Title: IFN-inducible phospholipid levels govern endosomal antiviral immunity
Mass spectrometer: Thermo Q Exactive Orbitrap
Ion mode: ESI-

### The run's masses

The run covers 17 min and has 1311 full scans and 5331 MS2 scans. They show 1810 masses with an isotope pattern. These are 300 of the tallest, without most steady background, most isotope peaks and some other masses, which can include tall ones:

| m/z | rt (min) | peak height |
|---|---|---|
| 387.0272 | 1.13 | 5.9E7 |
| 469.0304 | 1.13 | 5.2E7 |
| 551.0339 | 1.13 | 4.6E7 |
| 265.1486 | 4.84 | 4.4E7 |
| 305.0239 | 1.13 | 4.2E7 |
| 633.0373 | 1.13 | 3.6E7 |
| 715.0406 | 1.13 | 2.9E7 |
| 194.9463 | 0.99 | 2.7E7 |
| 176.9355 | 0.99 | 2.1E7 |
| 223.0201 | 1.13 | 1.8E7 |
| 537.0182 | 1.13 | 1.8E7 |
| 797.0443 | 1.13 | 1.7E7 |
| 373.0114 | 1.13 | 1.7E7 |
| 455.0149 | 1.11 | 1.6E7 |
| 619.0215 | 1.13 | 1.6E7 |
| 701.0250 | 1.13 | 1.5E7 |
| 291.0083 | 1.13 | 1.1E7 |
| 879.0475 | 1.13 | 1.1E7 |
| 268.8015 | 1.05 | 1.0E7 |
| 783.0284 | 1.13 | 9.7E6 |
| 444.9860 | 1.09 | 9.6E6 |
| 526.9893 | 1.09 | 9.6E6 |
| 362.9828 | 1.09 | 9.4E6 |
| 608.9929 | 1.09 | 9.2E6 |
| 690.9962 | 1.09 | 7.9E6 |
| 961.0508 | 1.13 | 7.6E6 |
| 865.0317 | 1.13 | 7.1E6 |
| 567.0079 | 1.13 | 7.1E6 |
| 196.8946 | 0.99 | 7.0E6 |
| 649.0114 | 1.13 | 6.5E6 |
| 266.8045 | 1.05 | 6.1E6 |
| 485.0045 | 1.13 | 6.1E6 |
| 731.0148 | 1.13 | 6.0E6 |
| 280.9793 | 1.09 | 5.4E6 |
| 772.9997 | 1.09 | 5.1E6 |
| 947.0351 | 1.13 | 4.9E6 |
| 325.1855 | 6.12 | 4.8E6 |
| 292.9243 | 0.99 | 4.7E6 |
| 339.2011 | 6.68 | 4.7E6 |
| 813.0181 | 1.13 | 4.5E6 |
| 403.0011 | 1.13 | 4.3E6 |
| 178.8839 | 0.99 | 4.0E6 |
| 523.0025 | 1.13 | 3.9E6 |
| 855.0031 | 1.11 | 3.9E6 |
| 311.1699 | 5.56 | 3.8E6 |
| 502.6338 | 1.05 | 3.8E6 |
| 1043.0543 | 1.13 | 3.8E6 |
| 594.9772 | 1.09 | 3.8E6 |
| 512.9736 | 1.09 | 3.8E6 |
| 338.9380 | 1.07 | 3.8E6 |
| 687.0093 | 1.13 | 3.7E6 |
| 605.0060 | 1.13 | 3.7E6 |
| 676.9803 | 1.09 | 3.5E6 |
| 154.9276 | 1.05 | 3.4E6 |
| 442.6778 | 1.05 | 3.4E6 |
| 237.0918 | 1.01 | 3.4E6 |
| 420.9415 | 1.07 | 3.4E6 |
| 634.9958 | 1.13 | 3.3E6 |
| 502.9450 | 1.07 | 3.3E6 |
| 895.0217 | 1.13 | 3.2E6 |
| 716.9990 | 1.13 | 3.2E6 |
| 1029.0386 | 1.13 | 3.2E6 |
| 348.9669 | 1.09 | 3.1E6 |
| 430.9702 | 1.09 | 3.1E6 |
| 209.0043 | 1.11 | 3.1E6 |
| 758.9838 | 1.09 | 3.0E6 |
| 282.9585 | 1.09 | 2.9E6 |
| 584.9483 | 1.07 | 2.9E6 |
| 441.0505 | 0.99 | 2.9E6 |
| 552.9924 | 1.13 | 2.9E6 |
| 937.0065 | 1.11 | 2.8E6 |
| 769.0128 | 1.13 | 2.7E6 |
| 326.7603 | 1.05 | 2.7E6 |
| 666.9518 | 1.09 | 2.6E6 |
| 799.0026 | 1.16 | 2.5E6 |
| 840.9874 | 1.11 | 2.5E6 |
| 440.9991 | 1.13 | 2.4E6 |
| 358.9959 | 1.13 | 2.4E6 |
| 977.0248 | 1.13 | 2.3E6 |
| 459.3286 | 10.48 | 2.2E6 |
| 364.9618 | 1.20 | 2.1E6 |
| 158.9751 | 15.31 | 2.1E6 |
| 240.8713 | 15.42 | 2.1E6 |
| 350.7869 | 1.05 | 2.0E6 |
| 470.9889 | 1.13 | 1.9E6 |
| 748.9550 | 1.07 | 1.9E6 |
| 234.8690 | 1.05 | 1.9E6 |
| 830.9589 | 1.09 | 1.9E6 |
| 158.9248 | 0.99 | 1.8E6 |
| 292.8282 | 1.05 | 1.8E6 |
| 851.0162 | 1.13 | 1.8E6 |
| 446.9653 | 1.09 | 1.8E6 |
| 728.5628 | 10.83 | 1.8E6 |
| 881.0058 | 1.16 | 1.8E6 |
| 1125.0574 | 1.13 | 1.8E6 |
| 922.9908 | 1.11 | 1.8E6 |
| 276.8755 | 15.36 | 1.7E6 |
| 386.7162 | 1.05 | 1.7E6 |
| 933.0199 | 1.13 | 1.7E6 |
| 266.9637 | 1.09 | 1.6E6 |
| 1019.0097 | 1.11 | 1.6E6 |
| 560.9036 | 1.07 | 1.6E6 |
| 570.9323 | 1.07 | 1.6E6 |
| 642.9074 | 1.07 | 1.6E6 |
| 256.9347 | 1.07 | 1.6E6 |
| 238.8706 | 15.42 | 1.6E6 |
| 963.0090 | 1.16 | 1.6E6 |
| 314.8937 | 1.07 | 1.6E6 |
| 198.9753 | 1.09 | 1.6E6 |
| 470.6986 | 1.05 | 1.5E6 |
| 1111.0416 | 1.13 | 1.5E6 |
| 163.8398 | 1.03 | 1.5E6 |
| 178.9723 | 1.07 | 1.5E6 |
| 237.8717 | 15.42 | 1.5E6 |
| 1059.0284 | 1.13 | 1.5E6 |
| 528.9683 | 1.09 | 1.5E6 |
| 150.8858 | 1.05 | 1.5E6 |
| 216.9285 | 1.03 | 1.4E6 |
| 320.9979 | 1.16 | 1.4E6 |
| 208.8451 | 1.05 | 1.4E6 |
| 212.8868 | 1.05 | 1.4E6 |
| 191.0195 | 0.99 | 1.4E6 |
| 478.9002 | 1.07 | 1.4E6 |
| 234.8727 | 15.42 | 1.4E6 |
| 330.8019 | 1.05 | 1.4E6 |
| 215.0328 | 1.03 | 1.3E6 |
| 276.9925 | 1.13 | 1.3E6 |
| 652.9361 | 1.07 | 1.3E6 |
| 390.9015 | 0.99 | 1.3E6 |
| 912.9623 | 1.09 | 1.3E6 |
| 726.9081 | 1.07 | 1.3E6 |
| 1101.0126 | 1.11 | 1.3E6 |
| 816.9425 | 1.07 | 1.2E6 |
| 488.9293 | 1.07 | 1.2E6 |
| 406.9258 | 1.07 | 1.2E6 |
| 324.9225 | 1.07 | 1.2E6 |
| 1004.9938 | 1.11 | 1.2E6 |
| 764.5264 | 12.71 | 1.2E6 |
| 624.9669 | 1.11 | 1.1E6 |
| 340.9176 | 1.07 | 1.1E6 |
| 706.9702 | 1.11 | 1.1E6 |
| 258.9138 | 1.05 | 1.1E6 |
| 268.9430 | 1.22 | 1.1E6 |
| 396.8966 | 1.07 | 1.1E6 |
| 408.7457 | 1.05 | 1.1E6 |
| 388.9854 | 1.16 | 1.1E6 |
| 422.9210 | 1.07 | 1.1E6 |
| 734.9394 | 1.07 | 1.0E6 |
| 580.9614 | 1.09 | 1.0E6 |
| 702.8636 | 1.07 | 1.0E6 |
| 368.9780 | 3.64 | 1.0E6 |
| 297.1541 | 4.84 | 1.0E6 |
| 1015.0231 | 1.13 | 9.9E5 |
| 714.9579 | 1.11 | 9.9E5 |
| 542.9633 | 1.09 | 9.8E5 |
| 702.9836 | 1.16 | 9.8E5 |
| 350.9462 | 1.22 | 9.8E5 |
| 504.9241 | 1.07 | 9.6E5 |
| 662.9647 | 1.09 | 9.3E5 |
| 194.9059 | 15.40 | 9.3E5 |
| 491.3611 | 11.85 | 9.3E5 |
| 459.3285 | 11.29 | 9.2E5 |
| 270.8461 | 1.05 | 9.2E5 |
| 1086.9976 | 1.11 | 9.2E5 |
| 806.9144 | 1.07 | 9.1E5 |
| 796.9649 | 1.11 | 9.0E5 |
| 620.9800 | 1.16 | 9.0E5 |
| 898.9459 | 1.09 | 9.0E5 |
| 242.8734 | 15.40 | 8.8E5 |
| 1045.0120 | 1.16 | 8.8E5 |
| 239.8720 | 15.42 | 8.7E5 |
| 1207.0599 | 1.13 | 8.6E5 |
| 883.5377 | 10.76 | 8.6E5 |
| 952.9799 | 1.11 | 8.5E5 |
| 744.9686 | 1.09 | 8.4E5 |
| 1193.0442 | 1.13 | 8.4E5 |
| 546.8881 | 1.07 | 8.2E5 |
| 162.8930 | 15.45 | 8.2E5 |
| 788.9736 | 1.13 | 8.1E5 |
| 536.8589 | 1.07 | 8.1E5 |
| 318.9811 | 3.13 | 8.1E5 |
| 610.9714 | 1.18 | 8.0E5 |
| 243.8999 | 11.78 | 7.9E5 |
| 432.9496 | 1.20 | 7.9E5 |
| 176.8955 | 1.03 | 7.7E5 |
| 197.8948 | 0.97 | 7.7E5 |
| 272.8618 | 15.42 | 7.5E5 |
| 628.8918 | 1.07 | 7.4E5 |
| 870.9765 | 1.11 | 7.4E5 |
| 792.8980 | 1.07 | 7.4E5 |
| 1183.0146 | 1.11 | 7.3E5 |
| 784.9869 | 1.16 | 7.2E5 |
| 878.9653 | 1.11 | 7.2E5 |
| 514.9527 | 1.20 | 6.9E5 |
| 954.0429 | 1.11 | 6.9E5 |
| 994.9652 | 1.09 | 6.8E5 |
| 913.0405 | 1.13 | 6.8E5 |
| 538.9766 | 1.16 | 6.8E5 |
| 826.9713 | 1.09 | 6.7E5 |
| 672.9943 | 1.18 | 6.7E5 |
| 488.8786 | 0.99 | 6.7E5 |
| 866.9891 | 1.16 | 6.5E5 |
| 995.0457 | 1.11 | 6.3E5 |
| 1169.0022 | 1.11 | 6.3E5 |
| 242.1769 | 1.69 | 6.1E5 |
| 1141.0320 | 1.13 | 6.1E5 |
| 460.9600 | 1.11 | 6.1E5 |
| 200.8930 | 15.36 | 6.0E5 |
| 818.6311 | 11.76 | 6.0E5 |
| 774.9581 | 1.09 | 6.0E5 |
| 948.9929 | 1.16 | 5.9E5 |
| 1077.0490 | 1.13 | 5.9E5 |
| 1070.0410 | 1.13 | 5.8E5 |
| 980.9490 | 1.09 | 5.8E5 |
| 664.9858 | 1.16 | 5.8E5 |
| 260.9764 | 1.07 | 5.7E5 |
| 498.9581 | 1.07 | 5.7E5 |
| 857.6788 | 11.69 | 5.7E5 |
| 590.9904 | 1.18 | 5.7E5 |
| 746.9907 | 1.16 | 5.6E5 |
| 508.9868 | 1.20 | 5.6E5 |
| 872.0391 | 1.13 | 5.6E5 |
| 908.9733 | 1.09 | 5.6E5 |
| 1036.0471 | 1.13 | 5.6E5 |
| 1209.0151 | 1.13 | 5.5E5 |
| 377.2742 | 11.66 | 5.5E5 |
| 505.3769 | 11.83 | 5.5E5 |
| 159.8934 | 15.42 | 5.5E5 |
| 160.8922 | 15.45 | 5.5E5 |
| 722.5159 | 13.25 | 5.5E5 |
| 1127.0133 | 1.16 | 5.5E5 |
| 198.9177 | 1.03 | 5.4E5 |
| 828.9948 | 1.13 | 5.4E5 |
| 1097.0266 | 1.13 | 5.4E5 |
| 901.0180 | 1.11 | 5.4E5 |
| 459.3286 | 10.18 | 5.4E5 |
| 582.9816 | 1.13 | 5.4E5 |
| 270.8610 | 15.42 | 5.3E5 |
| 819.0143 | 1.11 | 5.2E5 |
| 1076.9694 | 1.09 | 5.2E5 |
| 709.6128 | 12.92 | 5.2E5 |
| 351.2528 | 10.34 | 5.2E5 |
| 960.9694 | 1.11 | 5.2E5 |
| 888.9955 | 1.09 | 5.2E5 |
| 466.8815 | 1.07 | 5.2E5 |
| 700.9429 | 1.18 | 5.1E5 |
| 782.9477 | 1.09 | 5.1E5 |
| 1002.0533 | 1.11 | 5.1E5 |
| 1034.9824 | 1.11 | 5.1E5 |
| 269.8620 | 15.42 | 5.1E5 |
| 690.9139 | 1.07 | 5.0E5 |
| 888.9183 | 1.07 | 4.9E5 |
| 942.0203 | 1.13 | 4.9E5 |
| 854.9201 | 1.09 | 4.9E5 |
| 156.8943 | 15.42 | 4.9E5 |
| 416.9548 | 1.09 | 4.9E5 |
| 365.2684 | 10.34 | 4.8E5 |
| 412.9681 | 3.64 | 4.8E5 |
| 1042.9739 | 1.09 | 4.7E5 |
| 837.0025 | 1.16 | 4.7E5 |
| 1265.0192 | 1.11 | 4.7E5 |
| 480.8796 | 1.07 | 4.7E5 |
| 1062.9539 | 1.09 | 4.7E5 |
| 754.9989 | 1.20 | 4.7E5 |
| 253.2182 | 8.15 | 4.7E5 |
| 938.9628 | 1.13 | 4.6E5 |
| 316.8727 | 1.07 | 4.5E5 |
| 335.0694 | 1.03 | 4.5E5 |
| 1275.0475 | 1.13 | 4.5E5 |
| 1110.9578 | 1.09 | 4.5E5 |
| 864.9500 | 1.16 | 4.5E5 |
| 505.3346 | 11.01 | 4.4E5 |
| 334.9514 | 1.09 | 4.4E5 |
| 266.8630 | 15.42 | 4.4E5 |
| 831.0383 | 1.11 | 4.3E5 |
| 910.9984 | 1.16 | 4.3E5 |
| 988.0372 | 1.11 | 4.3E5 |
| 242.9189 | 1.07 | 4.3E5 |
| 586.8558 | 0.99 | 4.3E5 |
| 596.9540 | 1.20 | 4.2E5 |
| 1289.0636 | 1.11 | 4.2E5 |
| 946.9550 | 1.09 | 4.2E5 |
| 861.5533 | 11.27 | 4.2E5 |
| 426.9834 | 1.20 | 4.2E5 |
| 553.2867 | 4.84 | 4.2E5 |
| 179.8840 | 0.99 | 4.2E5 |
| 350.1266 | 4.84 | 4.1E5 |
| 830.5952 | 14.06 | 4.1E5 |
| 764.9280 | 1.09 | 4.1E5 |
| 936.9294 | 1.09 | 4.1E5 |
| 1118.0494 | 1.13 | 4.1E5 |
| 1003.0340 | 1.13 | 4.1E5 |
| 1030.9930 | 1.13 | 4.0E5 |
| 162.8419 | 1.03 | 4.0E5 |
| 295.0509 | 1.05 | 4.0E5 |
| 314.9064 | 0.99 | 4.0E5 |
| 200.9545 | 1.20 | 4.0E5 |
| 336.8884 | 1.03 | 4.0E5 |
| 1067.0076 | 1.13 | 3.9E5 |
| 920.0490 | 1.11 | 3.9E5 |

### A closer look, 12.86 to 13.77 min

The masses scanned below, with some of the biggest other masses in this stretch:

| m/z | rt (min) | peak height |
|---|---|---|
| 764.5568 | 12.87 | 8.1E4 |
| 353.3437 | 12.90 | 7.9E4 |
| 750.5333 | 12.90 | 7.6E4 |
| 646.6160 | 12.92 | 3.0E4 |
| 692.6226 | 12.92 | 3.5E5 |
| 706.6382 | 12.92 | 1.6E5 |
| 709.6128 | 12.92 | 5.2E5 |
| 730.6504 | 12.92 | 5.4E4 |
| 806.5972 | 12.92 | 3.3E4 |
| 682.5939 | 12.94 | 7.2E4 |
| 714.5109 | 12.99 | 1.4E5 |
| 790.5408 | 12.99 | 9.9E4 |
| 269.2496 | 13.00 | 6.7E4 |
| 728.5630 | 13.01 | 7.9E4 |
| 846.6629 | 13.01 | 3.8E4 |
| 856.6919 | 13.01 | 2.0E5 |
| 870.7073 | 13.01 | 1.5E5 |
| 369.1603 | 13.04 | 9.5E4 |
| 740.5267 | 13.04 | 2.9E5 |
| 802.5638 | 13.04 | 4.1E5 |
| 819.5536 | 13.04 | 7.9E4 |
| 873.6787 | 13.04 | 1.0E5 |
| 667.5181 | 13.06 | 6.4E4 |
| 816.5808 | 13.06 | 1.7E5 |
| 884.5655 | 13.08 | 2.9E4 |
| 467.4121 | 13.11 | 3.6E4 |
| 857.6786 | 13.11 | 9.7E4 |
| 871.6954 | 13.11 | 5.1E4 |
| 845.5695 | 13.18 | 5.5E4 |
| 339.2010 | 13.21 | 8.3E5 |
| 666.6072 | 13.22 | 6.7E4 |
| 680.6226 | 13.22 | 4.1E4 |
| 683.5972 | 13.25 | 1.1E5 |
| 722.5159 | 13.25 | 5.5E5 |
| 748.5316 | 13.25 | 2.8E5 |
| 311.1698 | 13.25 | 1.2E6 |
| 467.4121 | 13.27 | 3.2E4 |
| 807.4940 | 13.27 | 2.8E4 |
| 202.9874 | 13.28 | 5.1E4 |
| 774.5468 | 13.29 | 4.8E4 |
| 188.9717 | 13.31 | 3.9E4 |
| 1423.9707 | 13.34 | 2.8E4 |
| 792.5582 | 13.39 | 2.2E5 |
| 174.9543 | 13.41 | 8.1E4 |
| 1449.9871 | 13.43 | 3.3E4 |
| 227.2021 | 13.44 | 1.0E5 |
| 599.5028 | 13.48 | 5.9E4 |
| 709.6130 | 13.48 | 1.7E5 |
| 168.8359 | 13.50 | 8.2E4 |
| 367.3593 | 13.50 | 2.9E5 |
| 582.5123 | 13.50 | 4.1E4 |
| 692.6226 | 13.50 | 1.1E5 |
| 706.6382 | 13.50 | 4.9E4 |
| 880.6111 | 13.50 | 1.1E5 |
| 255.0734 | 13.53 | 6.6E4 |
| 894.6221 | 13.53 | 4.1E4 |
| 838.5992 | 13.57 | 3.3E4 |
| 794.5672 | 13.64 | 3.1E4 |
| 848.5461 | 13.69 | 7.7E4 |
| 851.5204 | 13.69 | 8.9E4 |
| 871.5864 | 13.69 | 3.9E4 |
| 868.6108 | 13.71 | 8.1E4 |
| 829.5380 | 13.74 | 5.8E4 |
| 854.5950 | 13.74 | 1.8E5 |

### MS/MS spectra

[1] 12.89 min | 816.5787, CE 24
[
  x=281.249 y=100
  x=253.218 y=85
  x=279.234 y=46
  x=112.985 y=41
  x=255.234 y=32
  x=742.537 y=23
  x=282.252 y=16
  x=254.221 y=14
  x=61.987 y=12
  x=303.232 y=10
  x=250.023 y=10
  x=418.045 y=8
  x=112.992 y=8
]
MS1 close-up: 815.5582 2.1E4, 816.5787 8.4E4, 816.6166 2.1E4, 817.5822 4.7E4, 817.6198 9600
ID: Fragments are those of a phosphatidylcholine. Mass fits PC 34:2, C42H80NO8P, as [M+CH3COO]-.
Assigned peaks:
  253.218 = C16H29O2-
  255.234 = C16H31O2-
  279.234 = C18H31O2-
  281.249 = C18H33O2-

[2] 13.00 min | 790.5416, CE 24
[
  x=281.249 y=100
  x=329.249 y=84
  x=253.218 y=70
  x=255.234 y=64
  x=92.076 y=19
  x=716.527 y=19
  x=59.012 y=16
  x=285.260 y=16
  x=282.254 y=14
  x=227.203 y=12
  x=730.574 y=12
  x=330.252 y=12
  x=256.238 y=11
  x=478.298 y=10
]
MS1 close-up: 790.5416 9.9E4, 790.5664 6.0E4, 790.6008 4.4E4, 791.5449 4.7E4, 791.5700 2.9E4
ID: Likely the lipid PE 40:6 (C45H78NO8P, [M-H]-). This scan alone may not settle the call. Estimated probability 0.71. The spectrum may be mixed.
Assigned peaks:
  227.203 = C14H27O2-
  253.218 = C16H29O2-
  255.234 = C16H31O2-
  281.249 = C18H33O2-
  285.260 = C21H33-
  329.249 = C22H33O2-

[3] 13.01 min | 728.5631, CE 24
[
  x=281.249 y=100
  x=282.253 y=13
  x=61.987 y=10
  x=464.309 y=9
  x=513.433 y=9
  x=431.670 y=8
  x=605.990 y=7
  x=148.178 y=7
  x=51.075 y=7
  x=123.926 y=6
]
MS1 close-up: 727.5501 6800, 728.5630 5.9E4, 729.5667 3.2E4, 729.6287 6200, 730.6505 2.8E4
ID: Composition C41H79NO7P-; not identified further. Estimated probability 0.99.
Assigned peaks:
  281.249 = C18H33O2-

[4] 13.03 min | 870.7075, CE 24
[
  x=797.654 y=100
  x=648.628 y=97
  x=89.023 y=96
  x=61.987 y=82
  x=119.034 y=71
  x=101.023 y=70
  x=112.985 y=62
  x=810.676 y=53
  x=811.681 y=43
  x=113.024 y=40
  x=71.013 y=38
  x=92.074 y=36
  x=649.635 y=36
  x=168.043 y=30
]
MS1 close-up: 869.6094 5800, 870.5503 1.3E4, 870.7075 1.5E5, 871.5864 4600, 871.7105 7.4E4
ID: Best ion formula, uncertain: C50H96NO10-.

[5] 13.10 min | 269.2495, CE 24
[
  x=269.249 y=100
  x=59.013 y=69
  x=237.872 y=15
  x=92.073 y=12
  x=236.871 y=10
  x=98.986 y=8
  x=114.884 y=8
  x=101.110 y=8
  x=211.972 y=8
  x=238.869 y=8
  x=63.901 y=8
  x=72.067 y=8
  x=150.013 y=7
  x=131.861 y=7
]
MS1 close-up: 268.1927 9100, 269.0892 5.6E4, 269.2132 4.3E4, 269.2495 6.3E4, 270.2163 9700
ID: Composition C17H33O2-; not identified further. This scan alone may not settle the call. The spectrum may be mixed.

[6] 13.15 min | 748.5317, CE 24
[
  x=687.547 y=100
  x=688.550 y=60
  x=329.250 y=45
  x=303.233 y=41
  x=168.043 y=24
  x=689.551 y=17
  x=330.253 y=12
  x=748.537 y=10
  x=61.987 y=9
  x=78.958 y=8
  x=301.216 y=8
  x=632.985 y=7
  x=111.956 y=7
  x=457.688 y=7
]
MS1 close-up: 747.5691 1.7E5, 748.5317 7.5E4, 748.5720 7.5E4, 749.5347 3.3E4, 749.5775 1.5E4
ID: Composition C43H75NO7P-; not identified further.

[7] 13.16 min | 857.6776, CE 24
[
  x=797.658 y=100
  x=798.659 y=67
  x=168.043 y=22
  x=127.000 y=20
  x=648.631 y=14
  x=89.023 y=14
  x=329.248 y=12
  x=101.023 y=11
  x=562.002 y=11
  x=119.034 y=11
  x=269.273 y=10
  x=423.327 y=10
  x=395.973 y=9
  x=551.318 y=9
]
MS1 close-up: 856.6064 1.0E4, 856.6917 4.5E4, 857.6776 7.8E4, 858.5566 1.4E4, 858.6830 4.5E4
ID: Fragments are those of a sphingomyelin. Mass fits SM 42:2;O2, C47H93N2O6P, as [M+HCOO]-. Sum composition; the individual chains are not resolved.
Assigned peaks:
  168.043 = C4H11NO4P-
  423.327 = C29H43O2-
  648.631 = C42H82NO3-
  797.658 = C46H90N2O6P-

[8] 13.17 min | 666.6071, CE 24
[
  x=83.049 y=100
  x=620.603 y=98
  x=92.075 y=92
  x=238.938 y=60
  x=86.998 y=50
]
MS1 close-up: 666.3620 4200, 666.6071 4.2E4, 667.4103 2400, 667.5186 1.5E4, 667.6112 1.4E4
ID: Composition C41H80NO5-; not identified further. Some main peaks are unassigned, so the spectrum may be mixed.

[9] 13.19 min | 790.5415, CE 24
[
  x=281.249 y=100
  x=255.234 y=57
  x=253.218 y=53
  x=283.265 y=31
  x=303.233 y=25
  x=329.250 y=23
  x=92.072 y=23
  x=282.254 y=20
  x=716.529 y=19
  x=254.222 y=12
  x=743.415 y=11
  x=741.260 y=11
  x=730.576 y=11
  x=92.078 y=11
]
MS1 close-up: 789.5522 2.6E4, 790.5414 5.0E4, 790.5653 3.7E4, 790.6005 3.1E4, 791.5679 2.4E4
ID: C45H77NO8P-; most likely C45H78NO8P as [M-H]-. No structure assigned. Estimated probability 0.90.
Assigned peaks:
  92.072 = C3H10NO2-
  253.218 = C16H29O2-
  255.234 = C16H31O2-
  281.249 = C18H33O2-
  283.265 = C18H35O2-
  303.233 = C20H31O2-
  329.250 = C22H33O2-

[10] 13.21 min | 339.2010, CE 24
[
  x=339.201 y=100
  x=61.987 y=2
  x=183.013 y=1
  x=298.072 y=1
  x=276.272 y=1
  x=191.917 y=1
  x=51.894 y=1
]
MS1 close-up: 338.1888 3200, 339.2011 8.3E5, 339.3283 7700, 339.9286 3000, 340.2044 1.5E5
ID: Best ion formula, uncertain: C19H31O3S-. This scan alone may not settle the call.

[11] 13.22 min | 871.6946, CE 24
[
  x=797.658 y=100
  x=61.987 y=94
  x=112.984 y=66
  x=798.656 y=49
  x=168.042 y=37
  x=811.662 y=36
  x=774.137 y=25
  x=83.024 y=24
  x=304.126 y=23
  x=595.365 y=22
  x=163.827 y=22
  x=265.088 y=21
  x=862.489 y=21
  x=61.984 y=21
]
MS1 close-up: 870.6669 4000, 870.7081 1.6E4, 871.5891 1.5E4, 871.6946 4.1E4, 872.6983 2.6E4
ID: Best ion formula, uncertain: C49H96N2O8P-.

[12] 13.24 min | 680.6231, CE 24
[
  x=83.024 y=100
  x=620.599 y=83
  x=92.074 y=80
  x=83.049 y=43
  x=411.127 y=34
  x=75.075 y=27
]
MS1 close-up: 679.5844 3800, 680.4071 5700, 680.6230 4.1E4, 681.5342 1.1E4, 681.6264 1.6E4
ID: Composition C42H82NO5-; not identified further.

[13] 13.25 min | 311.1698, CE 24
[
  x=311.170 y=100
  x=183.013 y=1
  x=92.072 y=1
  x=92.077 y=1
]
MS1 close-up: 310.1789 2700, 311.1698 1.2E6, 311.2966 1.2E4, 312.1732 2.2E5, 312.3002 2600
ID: C17H27O3S-; most likely C17H28O3S as [M-H]-. No structure assigned.

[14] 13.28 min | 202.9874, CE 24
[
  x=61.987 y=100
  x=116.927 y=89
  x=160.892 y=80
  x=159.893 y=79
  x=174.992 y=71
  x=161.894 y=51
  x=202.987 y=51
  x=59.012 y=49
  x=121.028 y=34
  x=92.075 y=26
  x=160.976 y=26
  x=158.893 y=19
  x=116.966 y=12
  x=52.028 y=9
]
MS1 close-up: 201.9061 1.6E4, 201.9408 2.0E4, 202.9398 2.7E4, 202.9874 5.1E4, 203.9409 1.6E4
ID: Likely inorganic or metal-containing ion. This scan alone may not settle the call. Estimated probability 0.78.

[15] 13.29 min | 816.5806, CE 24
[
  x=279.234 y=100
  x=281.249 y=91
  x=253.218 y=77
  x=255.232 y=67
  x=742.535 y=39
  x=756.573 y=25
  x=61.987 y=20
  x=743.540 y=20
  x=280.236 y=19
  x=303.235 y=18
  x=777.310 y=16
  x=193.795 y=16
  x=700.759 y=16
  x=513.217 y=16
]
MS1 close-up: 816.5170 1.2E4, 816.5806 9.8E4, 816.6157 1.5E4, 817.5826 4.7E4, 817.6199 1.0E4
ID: Composition C44H83NO10P-; not identified further. Estimated probability 0.99.
Assigned peaks:
  253.218 = C16H29O2-
  279.234 = C18H31O2-
  281.249 = C18H33O2-

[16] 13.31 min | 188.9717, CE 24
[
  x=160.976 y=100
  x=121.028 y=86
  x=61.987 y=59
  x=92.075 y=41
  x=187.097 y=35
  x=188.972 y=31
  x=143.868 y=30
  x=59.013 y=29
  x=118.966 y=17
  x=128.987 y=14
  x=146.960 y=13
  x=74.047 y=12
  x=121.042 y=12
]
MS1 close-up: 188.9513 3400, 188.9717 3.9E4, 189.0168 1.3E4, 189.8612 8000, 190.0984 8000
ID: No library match. No formula scored well. Precursor loses CO to 160.976, C2H2O to 146.960.

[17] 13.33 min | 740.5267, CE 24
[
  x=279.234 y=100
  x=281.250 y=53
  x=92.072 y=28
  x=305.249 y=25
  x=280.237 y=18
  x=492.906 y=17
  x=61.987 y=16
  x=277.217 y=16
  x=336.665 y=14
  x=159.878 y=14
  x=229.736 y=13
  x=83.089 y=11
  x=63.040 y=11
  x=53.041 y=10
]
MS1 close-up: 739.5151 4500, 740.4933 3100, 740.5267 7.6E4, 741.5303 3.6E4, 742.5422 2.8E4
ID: Composition C41H75NO8P-; not identified further.

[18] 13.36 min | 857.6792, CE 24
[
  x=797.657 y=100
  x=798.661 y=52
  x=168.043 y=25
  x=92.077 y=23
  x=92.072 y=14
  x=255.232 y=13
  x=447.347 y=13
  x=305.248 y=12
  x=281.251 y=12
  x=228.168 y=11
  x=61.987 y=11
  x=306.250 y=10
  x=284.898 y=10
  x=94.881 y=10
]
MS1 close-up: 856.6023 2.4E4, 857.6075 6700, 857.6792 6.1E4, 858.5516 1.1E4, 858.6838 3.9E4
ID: Fragments are those of a sphingomyelin. Mass fits SM 42:2;O2, C47H93N2O6P, as [M+HCOO]-. Only the total of carbons and double bonds is known.
Assigned peaks:
  92.072 = C3H10NO2-
  168.043 = C4H11NO4P-
  797.657 = C46H90N2O6P-

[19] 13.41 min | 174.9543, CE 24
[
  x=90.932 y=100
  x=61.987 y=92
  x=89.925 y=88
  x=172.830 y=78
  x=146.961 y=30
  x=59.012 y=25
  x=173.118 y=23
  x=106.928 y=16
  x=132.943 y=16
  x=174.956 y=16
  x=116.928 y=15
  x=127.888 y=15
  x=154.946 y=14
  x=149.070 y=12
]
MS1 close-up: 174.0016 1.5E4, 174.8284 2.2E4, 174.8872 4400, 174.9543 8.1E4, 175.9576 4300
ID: Likely inorganic or metal-containing ion. Estimated probability 0.80.

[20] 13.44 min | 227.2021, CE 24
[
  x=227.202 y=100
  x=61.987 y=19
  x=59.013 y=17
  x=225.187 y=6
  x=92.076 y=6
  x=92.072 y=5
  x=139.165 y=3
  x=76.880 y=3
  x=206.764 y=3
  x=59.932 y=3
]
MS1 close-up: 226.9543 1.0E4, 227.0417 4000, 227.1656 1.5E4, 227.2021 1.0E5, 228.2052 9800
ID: Best ion formula, uncertain: C14H27O2-. Possibly formed in the source.

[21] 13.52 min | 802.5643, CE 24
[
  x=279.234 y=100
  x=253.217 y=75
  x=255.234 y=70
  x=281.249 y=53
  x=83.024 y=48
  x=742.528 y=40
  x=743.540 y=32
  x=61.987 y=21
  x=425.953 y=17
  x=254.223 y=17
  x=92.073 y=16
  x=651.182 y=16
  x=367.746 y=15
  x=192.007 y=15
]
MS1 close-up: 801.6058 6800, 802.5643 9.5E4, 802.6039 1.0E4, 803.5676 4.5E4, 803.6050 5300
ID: This mass peaks at the same time as that of scan 1, and together they fit one molecule, C42H80NO8P, as [M+CH3COO]- there and [M+HCOO]- here. That would make the ion C43H81NO10P-.
Assigned peaks:
  92.073 = C3H10NO2-
  192.007 = C5H7NO5P-
  253.217 = C16H29O2-
  255.234 = C16H31O2-
  279.234 = C18H31O2-
  281.249 = C18H33O2-

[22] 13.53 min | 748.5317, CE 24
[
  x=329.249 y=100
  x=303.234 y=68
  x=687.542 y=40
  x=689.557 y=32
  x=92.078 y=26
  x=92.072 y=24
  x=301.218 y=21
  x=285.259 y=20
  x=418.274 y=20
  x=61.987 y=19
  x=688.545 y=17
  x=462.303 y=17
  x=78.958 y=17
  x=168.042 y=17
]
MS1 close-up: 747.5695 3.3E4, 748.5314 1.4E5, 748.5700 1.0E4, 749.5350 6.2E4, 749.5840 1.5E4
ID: Composition C43H75NO7P-; not identified further. Estimated probability 0.98.
Assigned peaks:
  92.072 = C3H10NO2-
  285.259 = C21H33-
  301.218 = C20H29O2-
  303.234 = C20H31O2-
  329.249 = C22H33O2-
  418.274 = C21H41NO5P-

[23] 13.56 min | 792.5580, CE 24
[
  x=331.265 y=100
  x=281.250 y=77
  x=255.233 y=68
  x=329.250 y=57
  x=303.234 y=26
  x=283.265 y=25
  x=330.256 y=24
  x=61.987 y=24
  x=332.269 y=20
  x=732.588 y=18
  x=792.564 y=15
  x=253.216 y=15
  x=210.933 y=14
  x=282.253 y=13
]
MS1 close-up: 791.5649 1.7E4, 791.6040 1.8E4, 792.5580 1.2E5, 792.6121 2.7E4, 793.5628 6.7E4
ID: Composition C45H79NO8P-; not identified further. Estimated probability 0.94.
Assigned peaks:
  255.233 = C16H31O2-
  281.250 = C18H33O2-
  283.265 = C18H35O2-
  303.234 = C20H31O2-
  329.250 = C22H33O2-
  331.265 = C22H35O2-
  792.564 = C45H79NO8P- (precursor)

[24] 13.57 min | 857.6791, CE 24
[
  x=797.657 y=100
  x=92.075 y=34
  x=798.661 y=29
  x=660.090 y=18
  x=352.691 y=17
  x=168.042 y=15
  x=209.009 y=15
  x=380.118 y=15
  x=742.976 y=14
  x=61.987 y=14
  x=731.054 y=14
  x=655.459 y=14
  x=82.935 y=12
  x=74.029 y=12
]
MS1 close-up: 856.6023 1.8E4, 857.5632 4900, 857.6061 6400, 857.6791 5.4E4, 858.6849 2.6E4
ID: Level 3: SM 42:2;O2 | C47H93N2O6P | [M+HCOO]-. Only the total of carbons and double bonds is known.
Assigned peaks:
  655.459 = C36H66NO7P-•
  797.657 = C46H90N2O6P-

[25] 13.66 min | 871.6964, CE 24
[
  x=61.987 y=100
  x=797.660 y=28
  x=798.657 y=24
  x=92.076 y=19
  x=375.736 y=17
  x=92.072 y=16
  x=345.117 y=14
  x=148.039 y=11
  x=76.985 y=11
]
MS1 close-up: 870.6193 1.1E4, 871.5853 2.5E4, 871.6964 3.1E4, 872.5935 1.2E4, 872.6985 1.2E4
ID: Composition C49H96N2O8P-; not identified further. This scan alone may not settle the call.

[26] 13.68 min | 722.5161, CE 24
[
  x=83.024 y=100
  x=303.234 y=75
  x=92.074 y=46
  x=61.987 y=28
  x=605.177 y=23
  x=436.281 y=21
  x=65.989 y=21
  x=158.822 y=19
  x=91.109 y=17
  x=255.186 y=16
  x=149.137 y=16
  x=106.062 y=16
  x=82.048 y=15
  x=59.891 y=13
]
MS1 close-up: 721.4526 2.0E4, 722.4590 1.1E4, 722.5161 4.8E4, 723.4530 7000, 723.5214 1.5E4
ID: Best ion formula, uncertain: C41H73NO7P-.

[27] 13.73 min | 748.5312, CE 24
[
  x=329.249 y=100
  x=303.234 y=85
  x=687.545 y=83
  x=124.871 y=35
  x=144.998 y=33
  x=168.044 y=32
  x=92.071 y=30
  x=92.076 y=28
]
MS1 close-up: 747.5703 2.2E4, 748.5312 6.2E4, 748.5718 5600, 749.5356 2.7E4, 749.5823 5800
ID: Likely the lipid PE O-38:6 (C43H76NO7P, [M-H]-). Estimated probability 0.85.
Assigned peaks:
  168.044 = C4H11NO4P-
  303.234 = C20H31O2-
  329.249 = C22H33O2-

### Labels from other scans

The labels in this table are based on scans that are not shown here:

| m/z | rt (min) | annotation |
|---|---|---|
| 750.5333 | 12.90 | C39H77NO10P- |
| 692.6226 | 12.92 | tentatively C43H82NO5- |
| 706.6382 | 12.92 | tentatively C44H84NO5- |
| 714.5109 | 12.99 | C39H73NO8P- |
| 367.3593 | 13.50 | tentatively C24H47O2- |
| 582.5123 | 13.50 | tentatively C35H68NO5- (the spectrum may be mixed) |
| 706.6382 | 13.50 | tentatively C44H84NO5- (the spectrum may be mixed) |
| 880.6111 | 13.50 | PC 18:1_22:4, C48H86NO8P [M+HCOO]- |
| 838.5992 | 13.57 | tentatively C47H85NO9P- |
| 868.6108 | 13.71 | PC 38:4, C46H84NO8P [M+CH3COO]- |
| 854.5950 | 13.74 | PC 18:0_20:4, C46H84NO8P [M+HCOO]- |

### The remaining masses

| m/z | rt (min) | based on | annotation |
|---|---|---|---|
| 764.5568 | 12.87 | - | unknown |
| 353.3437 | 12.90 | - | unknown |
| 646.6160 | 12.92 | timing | probably [M-H]- of the molecule that gives 692.6226 (tentatively C42H81NO3) |
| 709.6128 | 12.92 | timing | probably [M+NO3]- of the molecule that gives 692.6226 (tentatively C42H81NO3) |
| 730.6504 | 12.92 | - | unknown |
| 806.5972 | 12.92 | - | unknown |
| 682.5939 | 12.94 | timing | probably [M+Cl]- of the molecule that gives 692.6226 (tentatively C42H81NO3) |
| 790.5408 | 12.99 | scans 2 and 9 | likely PE 40:6, C45H78NO8P [M-H]- (the spectrum may be mixed) |
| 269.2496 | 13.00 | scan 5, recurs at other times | probably C17H33O2- (the spectrum may be mixed) (perhaps background, or a peak's tail) |
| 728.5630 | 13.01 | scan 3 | C41H79NO7P- |
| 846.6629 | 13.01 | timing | probably [M+Cl]- of the molecule that gives 870.7073 (tentatively C48H93NO8) |
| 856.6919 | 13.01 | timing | probably [M+HCOO]- of the molecule that gives 870.7073 (tentatively C48H93NO8) |
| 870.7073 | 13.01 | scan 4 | tentatively C50H96NO10-, which with 856.6919, 846.6629 and 873.6787 fits [M+CH3COO]- of C48H93NO8 |
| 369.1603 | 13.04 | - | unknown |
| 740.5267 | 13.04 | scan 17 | probably C41H75NO8P- |
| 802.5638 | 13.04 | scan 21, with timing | probably [M+HCOO]- of the molecule that gives 816.5808 (PC 34:2) |
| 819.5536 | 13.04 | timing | probably [M+NO3]- of the molecule that gives 816.5808 (PC 34:2) |
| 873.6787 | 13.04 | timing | probably [M+NO3]- of the molecule that gives 870.7073 (tentatively C48H93NO8) |
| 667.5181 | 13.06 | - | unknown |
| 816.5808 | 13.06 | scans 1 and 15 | PC 34:2, C42H80NO8P [M+CH3COO]- |
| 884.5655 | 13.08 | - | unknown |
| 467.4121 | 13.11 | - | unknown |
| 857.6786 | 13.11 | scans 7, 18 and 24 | SM 42:2;O2, C47H93N2O6P [M+HCOO]- |
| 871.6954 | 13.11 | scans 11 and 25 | tentatively C49H96N2O8P- |
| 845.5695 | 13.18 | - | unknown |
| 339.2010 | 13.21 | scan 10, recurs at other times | tentatively C19H31O3S- (perhaps background, or a peak's tail) |
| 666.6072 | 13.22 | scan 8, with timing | probably [M+HCOO]- of the molecule that gives 680.6226 (C40H79NO3) |
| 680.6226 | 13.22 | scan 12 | probably C42H82NO5-, which with 666.6072 and 683.5972 fits [M+CH3COO]- of C40H79NO3 |
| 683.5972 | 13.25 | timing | probably [M+NO3]- of the molecule that gives 680.6226 (C40H79NO3) |
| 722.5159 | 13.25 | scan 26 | tentatively C41H73NO7P- |
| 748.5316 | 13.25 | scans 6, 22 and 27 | likely PE O-38:6, C43H76NO7P [M-H]- |
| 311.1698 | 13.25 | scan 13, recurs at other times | probably C17H28O3S [M-H]- (perhaps background, or a peak's tail) |
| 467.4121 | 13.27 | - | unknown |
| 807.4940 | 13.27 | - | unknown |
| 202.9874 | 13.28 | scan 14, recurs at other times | probably an inorganic or metal-containing ion (perhaps background, or a peak's tail) |
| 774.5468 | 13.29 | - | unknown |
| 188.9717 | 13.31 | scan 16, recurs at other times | unknown (perhaps background, or a peak's tail) |
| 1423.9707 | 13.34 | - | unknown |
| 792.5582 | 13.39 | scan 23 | C45H79NO8P- |
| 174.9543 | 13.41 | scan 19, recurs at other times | probably an inorganic or metal-containing ion (perhaps background, or a peak's tail) |
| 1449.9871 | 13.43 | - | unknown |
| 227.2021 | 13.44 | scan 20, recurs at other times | tentatively C14H27O2- (perhaps background, or a peak's tail) |
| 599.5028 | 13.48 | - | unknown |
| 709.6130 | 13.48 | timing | probably [M+NO3]- of the molecule that gives 706.6382 (tentatively C42H81NO3) |
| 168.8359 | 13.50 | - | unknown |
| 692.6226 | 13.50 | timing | probably [M+HCOO]- of the molecule that gives 706.6382 (tentatively C42H81NO3) |
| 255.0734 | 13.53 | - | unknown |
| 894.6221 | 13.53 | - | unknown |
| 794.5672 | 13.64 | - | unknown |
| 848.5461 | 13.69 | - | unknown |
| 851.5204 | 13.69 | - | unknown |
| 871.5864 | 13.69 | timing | probably [M+NO3]- of the molecule that gives 854.5950 (PC 18:0_20:4) |
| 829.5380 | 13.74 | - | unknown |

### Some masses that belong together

- At 12.92 min, 4 masses probably come from one molecule, C42H81NO3: 692.6226 [M+HCOO]-, 646.6160 [M-H]-, 682.5939 [M+Cl]- and 709.6128 [M+NO3]-.
- At 13.01 min, 4 masses probably come from one molecule, C48H93NO8: 870.7073 [M+CH3COO]-, 856.6919 [M+HCOO]-, 846.6629 [M+Cl]- and 873.6787 [M+NO3]-.
- At 13.06 min, 3 masses probably come from one molecule, PC 34:2 (C42H80NO8P): 816.5808 [M+CH3COO]-, 802.5638 [M+HCOO]- and 819.5536 [M+NO3]-.
- At 13.22 min, 3 masses probably come from one molecule, C40H79NO3: 680.6226 [M+CH3COO]-, 666.6072 [M+HCOO]- and 683.5972 [M+NO3]-.
- At 13.50 min, 3 masses probably come from one molecule, C42H81NO3: 706.6382 [M+CH3COO]-, 692.6226 [M+HCOO]- and 709.6130 [M+NO3]-.
- At 13.74 min, 2 masses probably come from one molecule, PC 18:0_20:4 (C46H84NO8P): 854.5950 [M+HCOO]- and 871.5864 [M+NO3]-.